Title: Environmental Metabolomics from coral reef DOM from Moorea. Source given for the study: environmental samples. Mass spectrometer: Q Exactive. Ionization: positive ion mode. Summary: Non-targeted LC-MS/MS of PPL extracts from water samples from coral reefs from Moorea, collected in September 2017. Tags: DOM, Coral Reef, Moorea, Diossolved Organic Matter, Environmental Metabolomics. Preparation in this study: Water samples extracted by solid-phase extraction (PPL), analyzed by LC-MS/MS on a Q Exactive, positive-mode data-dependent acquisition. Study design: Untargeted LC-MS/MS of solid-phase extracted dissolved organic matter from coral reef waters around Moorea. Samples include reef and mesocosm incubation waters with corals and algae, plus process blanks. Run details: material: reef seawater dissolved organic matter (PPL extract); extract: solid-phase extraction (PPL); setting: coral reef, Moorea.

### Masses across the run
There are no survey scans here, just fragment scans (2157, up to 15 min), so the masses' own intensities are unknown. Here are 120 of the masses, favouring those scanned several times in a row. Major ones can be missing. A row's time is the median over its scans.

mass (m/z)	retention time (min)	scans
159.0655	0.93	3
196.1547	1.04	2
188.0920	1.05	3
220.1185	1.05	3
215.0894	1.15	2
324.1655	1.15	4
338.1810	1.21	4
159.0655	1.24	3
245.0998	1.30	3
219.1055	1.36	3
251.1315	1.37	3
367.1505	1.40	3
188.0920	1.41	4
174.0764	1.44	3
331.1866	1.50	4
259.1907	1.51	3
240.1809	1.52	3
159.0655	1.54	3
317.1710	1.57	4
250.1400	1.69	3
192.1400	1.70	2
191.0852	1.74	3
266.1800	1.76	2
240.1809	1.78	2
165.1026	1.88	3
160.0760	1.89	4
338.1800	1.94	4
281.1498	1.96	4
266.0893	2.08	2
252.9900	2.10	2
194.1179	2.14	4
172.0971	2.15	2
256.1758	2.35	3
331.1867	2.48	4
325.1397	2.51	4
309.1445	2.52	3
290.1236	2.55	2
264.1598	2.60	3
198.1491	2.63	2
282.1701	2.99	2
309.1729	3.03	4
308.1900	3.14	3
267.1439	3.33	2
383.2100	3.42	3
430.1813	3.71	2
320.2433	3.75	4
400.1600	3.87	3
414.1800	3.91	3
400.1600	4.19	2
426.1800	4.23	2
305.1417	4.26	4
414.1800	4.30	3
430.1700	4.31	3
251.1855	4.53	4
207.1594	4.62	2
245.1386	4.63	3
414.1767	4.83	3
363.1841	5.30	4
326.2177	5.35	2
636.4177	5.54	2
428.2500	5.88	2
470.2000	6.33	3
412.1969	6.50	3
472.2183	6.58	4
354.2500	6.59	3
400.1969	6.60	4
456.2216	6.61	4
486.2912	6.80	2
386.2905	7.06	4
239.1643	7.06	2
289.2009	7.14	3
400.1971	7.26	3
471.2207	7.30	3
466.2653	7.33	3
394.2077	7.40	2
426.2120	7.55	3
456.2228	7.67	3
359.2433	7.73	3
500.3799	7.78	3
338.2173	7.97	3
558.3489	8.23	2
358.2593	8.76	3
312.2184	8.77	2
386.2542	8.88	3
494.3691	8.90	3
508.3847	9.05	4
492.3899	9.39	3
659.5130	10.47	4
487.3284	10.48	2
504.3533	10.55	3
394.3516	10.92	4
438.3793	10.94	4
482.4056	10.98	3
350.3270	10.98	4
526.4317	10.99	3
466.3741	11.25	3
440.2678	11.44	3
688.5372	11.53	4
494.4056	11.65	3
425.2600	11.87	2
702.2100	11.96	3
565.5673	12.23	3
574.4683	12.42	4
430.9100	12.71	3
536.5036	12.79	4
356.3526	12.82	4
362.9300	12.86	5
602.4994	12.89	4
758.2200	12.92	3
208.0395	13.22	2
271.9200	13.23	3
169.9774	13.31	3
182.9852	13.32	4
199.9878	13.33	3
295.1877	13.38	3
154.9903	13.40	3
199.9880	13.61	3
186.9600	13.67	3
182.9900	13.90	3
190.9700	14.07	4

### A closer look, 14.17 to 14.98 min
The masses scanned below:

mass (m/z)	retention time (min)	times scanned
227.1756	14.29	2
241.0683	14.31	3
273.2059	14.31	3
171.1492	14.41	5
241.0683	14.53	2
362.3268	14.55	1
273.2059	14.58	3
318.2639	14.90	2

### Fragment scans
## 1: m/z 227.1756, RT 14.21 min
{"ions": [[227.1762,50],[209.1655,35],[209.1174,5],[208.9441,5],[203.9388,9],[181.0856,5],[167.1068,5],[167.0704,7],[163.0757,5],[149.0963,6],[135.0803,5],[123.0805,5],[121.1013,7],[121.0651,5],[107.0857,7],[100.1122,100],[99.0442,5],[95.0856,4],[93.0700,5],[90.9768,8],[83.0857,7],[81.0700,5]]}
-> Composition C12H23N2O2+; not identified further.
Peak formulas, by exact mass: 227.1762 precursor; 209.1655 C12H21N2O+ (loss of H2O); 167.1068 C10H15O2+ (loss of C2H8N2); 149.0963 C10H13O+; 135.0803 C9H11O+; 123.0805 C8H11O+ (loss of C4H12N2O); 121.1013 C9H13+ (loss of C3H10N2O2); 121.0651 C8H9O+; 107.0857 C8H11+ (loss of C4H12N2O2); 100.1122 C6H14N+ (loss of C6H9NO2); 99.0442 C5H7O2+ (loss of C7H16N2); 95.0856 C7H11+ (loss of C5H12N2O2); 93.0700 C7H9+ (loss of C5H14N2O2); 83.0857 C6H11+ (loss of C6H12N2O2); 81.0700 C6H9+ (loss of C6H14N2O2)

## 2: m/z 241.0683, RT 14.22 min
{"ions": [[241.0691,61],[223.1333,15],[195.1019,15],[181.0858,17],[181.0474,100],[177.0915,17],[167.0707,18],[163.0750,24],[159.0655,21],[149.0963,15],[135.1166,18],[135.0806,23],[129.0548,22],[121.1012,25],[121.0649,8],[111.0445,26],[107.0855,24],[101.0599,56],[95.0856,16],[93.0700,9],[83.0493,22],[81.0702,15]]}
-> C9H14NaO6+; most likely C9H14O6 as [M+Na]+. No structure assigned.
Peak formulas, by exact mass: 241.0691 precursor; 181.0474 C7H10NaO4+ (loss of C2H4O2); 167.0707 C9H11O3+; 159.0655 C7H11O4+ (loss of C2H3NaO2); 129.0548 C6H9O3+ (loss of C3H5NaO3); 121.0649 C8H9O+; 111.0445 C6H7O2+ (loss of C3H7NaO4); 101.0599 C5H9O2+ (loss of C4H5NaO4); 95.0856 C7H11+ (loss of C2H3NaO6); 93.0700 C7H9+ (loss of C2H5NaO6); 83.0493 C5H7O+ (loss of C4H7NaO5); 81.0702 C6H9+ (loss of C3H5NaO6)

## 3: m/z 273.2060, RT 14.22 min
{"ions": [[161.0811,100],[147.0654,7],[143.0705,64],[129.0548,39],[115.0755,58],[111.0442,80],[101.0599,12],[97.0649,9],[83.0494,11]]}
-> C15H29O4+; most likely C15H28O4 as [M+H]+. No structure assigned. Class: Fatty Acyls.
Peak formulas, by exact mass: 161.0811 C7H13O4+ (loss of C8H16); 147.0654 C6H11O4+ (loss of C9H18); 143.0705 C7H11O3+ (loss of C8H18O); 129.0548 C6H9O3+ (loss of C9H20O); 115.0755 C6H11O2+ (loss of C9H18O2); 111.0442 C6H7O2+; 101.0599 C5H9O2+ (loss of C10H20O2); 97.0649 C6H9O+ (loss of C9H20O3); 83.0494 C5H7O+ (loss of C10H22O3)

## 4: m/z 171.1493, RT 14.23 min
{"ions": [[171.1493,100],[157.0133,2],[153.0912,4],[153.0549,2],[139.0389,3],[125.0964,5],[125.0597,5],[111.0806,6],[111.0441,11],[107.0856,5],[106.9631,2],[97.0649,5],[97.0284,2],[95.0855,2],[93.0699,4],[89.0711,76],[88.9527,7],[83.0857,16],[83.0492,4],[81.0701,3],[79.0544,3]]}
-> C9H19N2O+; most likely C9H18N2O as [M+H]+. No structure assigned.
Peak formulas, by exact mass: 171.1493 precursor; 125.0964 C8H13O+ (loss of CH6N2); 111.0806 C7H11O+ (loss of C2H8N2); 107.0856 C8H11+; 97.0649 C6H9O+ (loss of C3H10N2); 93.0699 C7H9+; 89.0711 C3H9N2O+ (loss of C6H10); 83.0857 C6H11+ (loss of C3H8N2O); 83.0492 C5H7O+ (loss of C4H12N2); 81.0701 C6H9+ (loss of C3H10N2O)

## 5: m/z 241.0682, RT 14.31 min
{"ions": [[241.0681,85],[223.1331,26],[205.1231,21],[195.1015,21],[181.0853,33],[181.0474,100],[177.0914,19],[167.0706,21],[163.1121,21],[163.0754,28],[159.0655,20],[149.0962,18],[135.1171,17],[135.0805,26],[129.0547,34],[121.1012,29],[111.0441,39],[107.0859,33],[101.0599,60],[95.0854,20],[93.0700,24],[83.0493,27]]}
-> C9H14NaO6+; most likely C9H14O6 as [M+Na]+. No structure assigned.
Peak formulas, by exact mass: 241.0681 precursor; 181.0474 C7H10NaO4+ (loss of C2H4O2); 167.0706 C9H11O3+; 159.0655 C7H11O4+ (loss of C2H3NaO2); 129.0547 C6H9O3+ (loss of C3H5NaO3); 111.0441 C6H7O2+ (loss of C3H7NaO4); 101.0599 C5H9O2+ (loss of C4H5NaO4); 95.0854 C7H11+ (loss of C2H3NaO6); 93.0700 C7H9+ (loss of C2H5NaO6); 83.0493 C5H7O+ (loss of C4H7NaO5)
Candidates for C9H14O6 [M+Na]+, with the chance of each: triacetin, CC(=O)OCC(COC(C)=O)OC(C)=O: 11%; not listed: 89%

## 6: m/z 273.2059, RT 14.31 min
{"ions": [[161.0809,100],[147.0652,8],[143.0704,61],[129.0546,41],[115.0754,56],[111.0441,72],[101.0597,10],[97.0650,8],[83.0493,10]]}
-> C15H29O4+; most likely C15H28O4 as [M+H]+. No structure assigned. Class: Fatty Acyls.
Peak formulas, by exact mass: 161.0809 C7H13O4+ (loss of C8H16); 147.0652 C6H11O4+ (loss of C9H18); 143.0704 C7H11O3+ (loss of C8H18O); 129.0546 C6H9O3+ (loss of C9H20O); 115.0754 C6H11O2+ (loss of C9H18O2); 111.0441 C6H7O2+; 101.0597 C5H9O2+ (loss of C10H20O2); 97.0650 C6H9O+ (loss of C9H20O3); 83.0493 C5H7O+ (loss of C10H22O3)

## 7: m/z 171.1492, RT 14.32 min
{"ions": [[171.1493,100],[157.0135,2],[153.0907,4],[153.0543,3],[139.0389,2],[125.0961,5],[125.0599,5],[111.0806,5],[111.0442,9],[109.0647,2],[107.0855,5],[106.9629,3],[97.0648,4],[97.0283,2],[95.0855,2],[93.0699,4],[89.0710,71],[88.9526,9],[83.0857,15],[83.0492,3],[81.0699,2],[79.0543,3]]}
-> C9H19N2O+; most likely C9H18N2O as [M+H]+. No structure assigned.
Peak formulas, by exact mass: 171.1493 precursor; 125.0961 C8H13O+ (loss of CH6N2); 111.0806 C7H11O+ (loss of C2H8N2); 107.0855 C8H11+; 97.0648 C6H9O+ (loss of C3H10N2); 93.0699 C7H9+; 89.0710 C3H9N2O+ (loss of C6H10); 83.0857 C6H11+ (loss of C3H8N2O); 79.0543 C6H7+

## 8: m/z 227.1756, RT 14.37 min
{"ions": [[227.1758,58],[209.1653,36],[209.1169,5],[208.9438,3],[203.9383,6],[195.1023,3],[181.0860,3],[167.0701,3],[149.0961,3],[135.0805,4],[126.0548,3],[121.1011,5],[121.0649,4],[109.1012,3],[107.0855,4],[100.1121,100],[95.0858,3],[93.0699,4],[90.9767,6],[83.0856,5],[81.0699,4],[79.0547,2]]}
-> Composition C12H23N2O2+; not identified further.
Peak formulas, by exact mass: 227.1758 precursor; 209.1653 C12H21N2O+ (loss of H2O); 121.1011 C9H13+ (loss of C3H10N2O2); 107.0855 C8H11+ (loss of C4H12N2O2); 100.1121 C6H14N+ (loss of C6H9NO2); 93.0699 C7H9+ (loss of C5H14N2O2); 83.0856 C6H11+ (loss of C6H12N2O2)

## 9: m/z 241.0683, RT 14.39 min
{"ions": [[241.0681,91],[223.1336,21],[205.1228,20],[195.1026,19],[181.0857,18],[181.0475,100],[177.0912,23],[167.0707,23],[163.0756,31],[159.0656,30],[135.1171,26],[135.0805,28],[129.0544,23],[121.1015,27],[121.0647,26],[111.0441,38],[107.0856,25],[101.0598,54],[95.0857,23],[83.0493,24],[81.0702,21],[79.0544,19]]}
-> C9H14NaO6+; most likely C9H14O6 as [M+Na]+. No structure assigned.
Peak formulas, by exact mass: 241.0681 precursor; 181.0475 C7H10NaO4+ (loss of C2H4O2); 167.0707 C9H11O3+; 159.0656 C7H11O4+ (loss of C2H3NaO2); 129.0544 C6H9O3+ (loss of C3H5NaO3); 121.0647 C8H9O+; 111.0441 C6H7O2+ (loss of C3H7NaO4); 101.0598 C5H9O2+ (loss of C4H5NaO4); 95.0857 C7H11+ (loss of C2H3NaO6); 83.0493 C5H7O+ (loss of C4H7NaO5); 81.0702 C6H9+ (loss of C3H5NaO6); 79.0544 C6H7+ (loss of C3H7NaO6)
Candidates for C9H14O6 [M+Na]+, with the chance of each: triacetin, CC(=O)OCC(COC(C)=O)OC(C)=O: 16%; not listed: 84%

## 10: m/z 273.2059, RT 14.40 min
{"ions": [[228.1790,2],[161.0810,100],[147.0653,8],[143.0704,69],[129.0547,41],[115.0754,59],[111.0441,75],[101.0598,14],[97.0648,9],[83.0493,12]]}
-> C15H29O4+; most likely C15H28O4 as [M+H]+. No structure assigned. Class: Fatty Acyls.
Peak formulas, by exact mass: 161.0810 C7H13O4+ (loss of C8H16); 147.0653 C6H11O4+ (loss of C9H18); 143.0704 C7H11O3+ (loss of C8H18O); 129.0547 C6H9O3+ (loss of C9H20O); 115.0754 C6H11O2+ (loss of C9H18O2); 111.0441 C6H7O2+; 101.0598 C5H9O2+ (loss of C10H20O2); 97.0648 C6H9O+ (loss of C9H20O3); 83.0493 C5H7O+ (loss of C10H22O3)

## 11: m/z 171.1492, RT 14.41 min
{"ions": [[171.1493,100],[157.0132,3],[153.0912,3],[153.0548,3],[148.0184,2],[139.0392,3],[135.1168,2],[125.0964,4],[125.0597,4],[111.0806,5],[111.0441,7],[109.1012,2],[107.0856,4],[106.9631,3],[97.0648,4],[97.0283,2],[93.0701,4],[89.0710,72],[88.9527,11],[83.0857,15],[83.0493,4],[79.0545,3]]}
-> C9H19N2O+; most likely C9H18N2O as [M+H]+. No structure assigned.
Peak formulas, by exact mass: 171.1493 precursor; 125.0964 C8H13O+ (loss of CH6N2); 111.0806 C7H11O+ (loss of C2H8N2); 107.0856 C8H11+; 97.0648 C6H9O+ (loss of C3H10N2); 93.0701 C7H9+; 89.0710 C3H9N2O+ (loss of C6H10); 83.0857 C6H11+ (loss of C3H8N2O); 83.0493 C5H7O+ (loss of C4H12N2)

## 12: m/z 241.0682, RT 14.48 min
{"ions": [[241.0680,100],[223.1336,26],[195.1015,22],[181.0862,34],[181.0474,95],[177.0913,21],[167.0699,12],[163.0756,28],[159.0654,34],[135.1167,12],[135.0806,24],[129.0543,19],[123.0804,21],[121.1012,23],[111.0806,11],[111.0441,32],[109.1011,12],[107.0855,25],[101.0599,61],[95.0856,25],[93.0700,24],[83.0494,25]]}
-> C9H14NaO6+; most likely C9H14O6 as [M+Na]+. No structure assigned.
Peak formulas, by exact mass: 241.0680 precursor; 181.0474 C7H10NaO4+ (loss of C2H4O2); 167.0699 C9H11O3+; 159.0654 C7H11O4+ (loss of C2H3NaO2); 129.0543 C6H9O3+ (loss of C3H5NaO3); 123.0804 C8H11O+ (loss of CH3NaO5); 111.0806 C7H11O+ (loss of C2H3NaO5); 111.0441 C6H7O2+ (loss of C3H7NaO4); 101.0599 C5H9O2+ (loss of C4H5NaO4); 95.0856 C7H11+ (loss of C2H3NaO6); 93.0700 C7H9+ (loss of C2H5NaO6); 83.0494 C5H7O+ (loss of C4H7NaO5)
Candidates for C9H14O6 [M+Na]+, with the chance of each: triacetin, CC(=O)OCC(COC(C)=O)OC(C)=O: 16%; not listed: 84%

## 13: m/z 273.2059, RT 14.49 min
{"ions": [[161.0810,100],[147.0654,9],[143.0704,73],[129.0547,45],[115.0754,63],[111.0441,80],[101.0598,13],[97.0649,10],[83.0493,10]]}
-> C15H29O4+; most likely C15H28O4 as [M+H]+. No structure assigned.
Peak formulas, by exact mass: 161.0810 C7H13O4+ (loss of C8H16); 147.0654 C6H11O4+ (loss of C9H18); 143.0704 C7H11O3+ (loss of C8H18O); 129.0547 C6H9O3+ (loss of C9H20O); 115.0754 C6H11O2+ (loss of C9H18O2); 111.0441 C6H7O2+; 101.0598 C5H9O2+ (loss of C10H20O2); 97.0649 C6H9O+ (loss of C9H20O3); 83.0493 C5H7O+ (loss of C10H22O3)

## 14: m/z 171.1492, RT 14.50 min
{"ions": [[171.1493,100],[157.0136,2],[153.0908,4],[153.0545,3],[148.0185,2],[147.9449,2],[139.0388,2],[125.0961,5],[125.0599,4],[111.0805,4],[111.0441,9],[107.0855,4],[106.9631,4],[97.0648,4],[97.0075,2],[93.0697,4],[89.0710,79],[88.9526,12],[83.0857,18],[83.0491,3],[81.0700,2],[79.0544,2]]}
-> C9H19N2O+; most likely C9H18N2O as [M+H]+. No structure assigned.
Peak formulas, by exact mass: 171.1493 precursor; 125.0961 C8H13O+ (loss of CH6N2); 111.0805 C7H11O+ (loss of C2H8N2); 107.0855 C8H11+; 97.0648 C6H9O+ (loss of C3H10N2); 93.0697 C7H9+; 89.0710 C3H9N2O+ (loss of C6H10); 83.0857 C6H11+ (loss of C3H8N2O)

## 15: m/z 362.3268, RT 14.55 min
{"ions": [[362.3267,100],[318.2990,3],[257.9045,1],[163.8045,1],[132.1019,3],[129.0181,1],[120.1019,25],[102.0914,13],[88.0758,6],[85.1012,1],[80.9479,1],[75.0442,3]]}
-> Composition C20H44NO4+; not identified further. Class: Organonitrogen compounds.
Peak formulas, by exact mass: 362.3267 precursor; 132.1019 C6H14NO2+; 120.1019 C5H14NO2+; 102.0914 C5H12NO+; 88.0758 C4H10NO+; 85.1012 C6H13+; 75.0442 C3H7O2+

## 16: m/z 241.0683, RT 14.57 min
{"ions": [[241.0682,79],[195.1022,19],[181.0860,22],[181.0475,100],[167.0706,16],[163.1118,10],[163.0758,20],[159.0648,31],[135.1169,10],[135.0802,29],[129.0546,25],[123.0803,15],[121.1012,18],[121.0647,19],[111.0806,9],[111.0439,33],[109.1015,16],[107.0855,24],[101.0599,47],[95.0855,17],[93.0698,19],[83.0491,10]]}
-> C9H14NaO6+; most likely C9H14O6 as [M+Na]+. No structure assigned.
Peak formulas, by exact mass: 241.0682 precursor; 181.0475 C7H10NaO4+ (loss of C2H4O2); 167.0706 C9H11O3+; 159.0648 C7H11O4+ (loss of C2H3NaO2); 129.0546 C6H9O3+ (loss of C3H5NaO3); 123.0803 C8H11O+ (loss of CH3NaO5); 121.0647 C8H9O+; 111.0806 C7H11O+ (loss of C2H3NaO5); 111.0439 C6H7O2+ (loss of C3H7NaO4); 101.0599 C5H9O2+ (loss of C4H5NaO4); 95.0855 C7H11+ (loss of C2H3NaO6); 93.0698 C7H9+ (loss of C2H5NaO6); 83.0491 C5H7O+ (loss of C4H7NaO5)
Candidates for C9H14O6 [M+Na]+, with the chance of each: triacetin, CC(=O)OCC(COC(C)=O)OC(C)=O: 11%; not listed: 89%

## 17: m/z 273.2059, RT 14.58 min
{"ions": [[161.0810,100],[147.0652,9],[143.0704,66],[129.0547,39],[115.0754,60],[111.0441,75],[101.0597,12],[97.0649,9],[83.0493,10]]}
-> C15H29O4+; most likely C15H28O4 as [M+H]+. No structure assigned. Class: Fatty Acyls.
Peak formulas, by exact mass: 161.0810 C7H13O4+ (loss of C8H16); 147.0652 C6H11O4+ (loss of C9H18); 143.0704 C7H11O3+ (loss of C8H18O); 129.0547 C6H9O3+ (loss of C9H20O); 115.0754 C6H11O2+ (loss of C9H18O2); 111.0441 C6H7O2+; 101.0597 C5H9O2+ (loss of C10H20O2); 97.0649 C6H9O+ (loss of C9H20O3); 83.0493 C5H7O+ (loss of C10H22O3)

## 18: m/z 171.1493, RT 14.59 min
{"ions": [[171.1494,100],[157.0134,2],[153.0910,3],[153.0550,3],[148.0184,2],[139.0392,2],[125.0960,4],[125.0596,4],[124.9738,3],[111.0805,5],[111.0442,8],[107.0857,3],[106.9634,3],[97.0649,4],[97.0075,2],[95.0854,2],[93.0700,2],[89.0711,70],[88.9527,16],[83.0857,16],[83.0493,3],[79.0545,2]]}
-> C9H19N2O+; most likely C9H18N2O as [M+H]+. No structure assigned.
Peak formulas, by exact mass: 171.1494 precursor; 125.0960 C8H13O+ (loss of CH6N2); 111.0805 C7H11O+ (loss of C2H8N2); 107.0857 C8H11+; 97.0649 C6H9O+ (loss of C3H10N2); 89.0711 C3H9N2O+ (loss of C6H10); 83.0857 C6H11+ (loss of C3H8N2O); 83.0493 C5H7O+ (loss of C4H12N2)

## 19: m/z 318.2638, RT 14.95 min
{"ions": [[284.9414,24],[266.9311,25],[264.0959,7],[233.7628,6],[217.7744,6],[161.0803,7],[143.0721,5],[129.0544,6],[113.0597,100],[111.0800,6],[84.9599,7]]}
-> Low-mass fragments fit 113.0597 C6H9O2+. Tentative formulas, best first: C17H36NO4+ 0.37. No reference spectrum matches.

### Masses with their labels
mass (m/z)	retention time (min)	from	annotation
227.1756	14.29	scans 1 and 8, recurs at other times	C12H23N2O2+ (perhaps background, or a peak's tail)
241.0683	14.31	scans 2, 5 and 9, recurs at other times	probably C9H14O6 [M+Na]+ (perhaps background, or a peak's tail)
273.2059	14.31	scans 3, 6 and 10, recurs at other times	probably C15H28O4 [M+H]+ (perhaps background, or a peak's tail)
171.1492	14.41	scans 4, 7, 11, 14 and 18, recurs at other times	probably C9H18N2O [M+H]+ (perhaps background, or a peak's tail)
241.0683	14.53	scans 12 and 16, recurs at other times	probably C9H14O6 [M+Na]+ (perhaps background, or a peak's tail)
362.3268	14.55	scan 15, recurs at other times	C20H44NO4+ (perhaps background, or a peak's tail)
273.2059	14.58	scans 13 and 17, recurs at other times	probably C15H28O4 [M+H]+ (perhaps background, or a peak's tail)
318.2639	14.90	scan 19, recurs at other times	no label (perhaps background, or a peak's tail)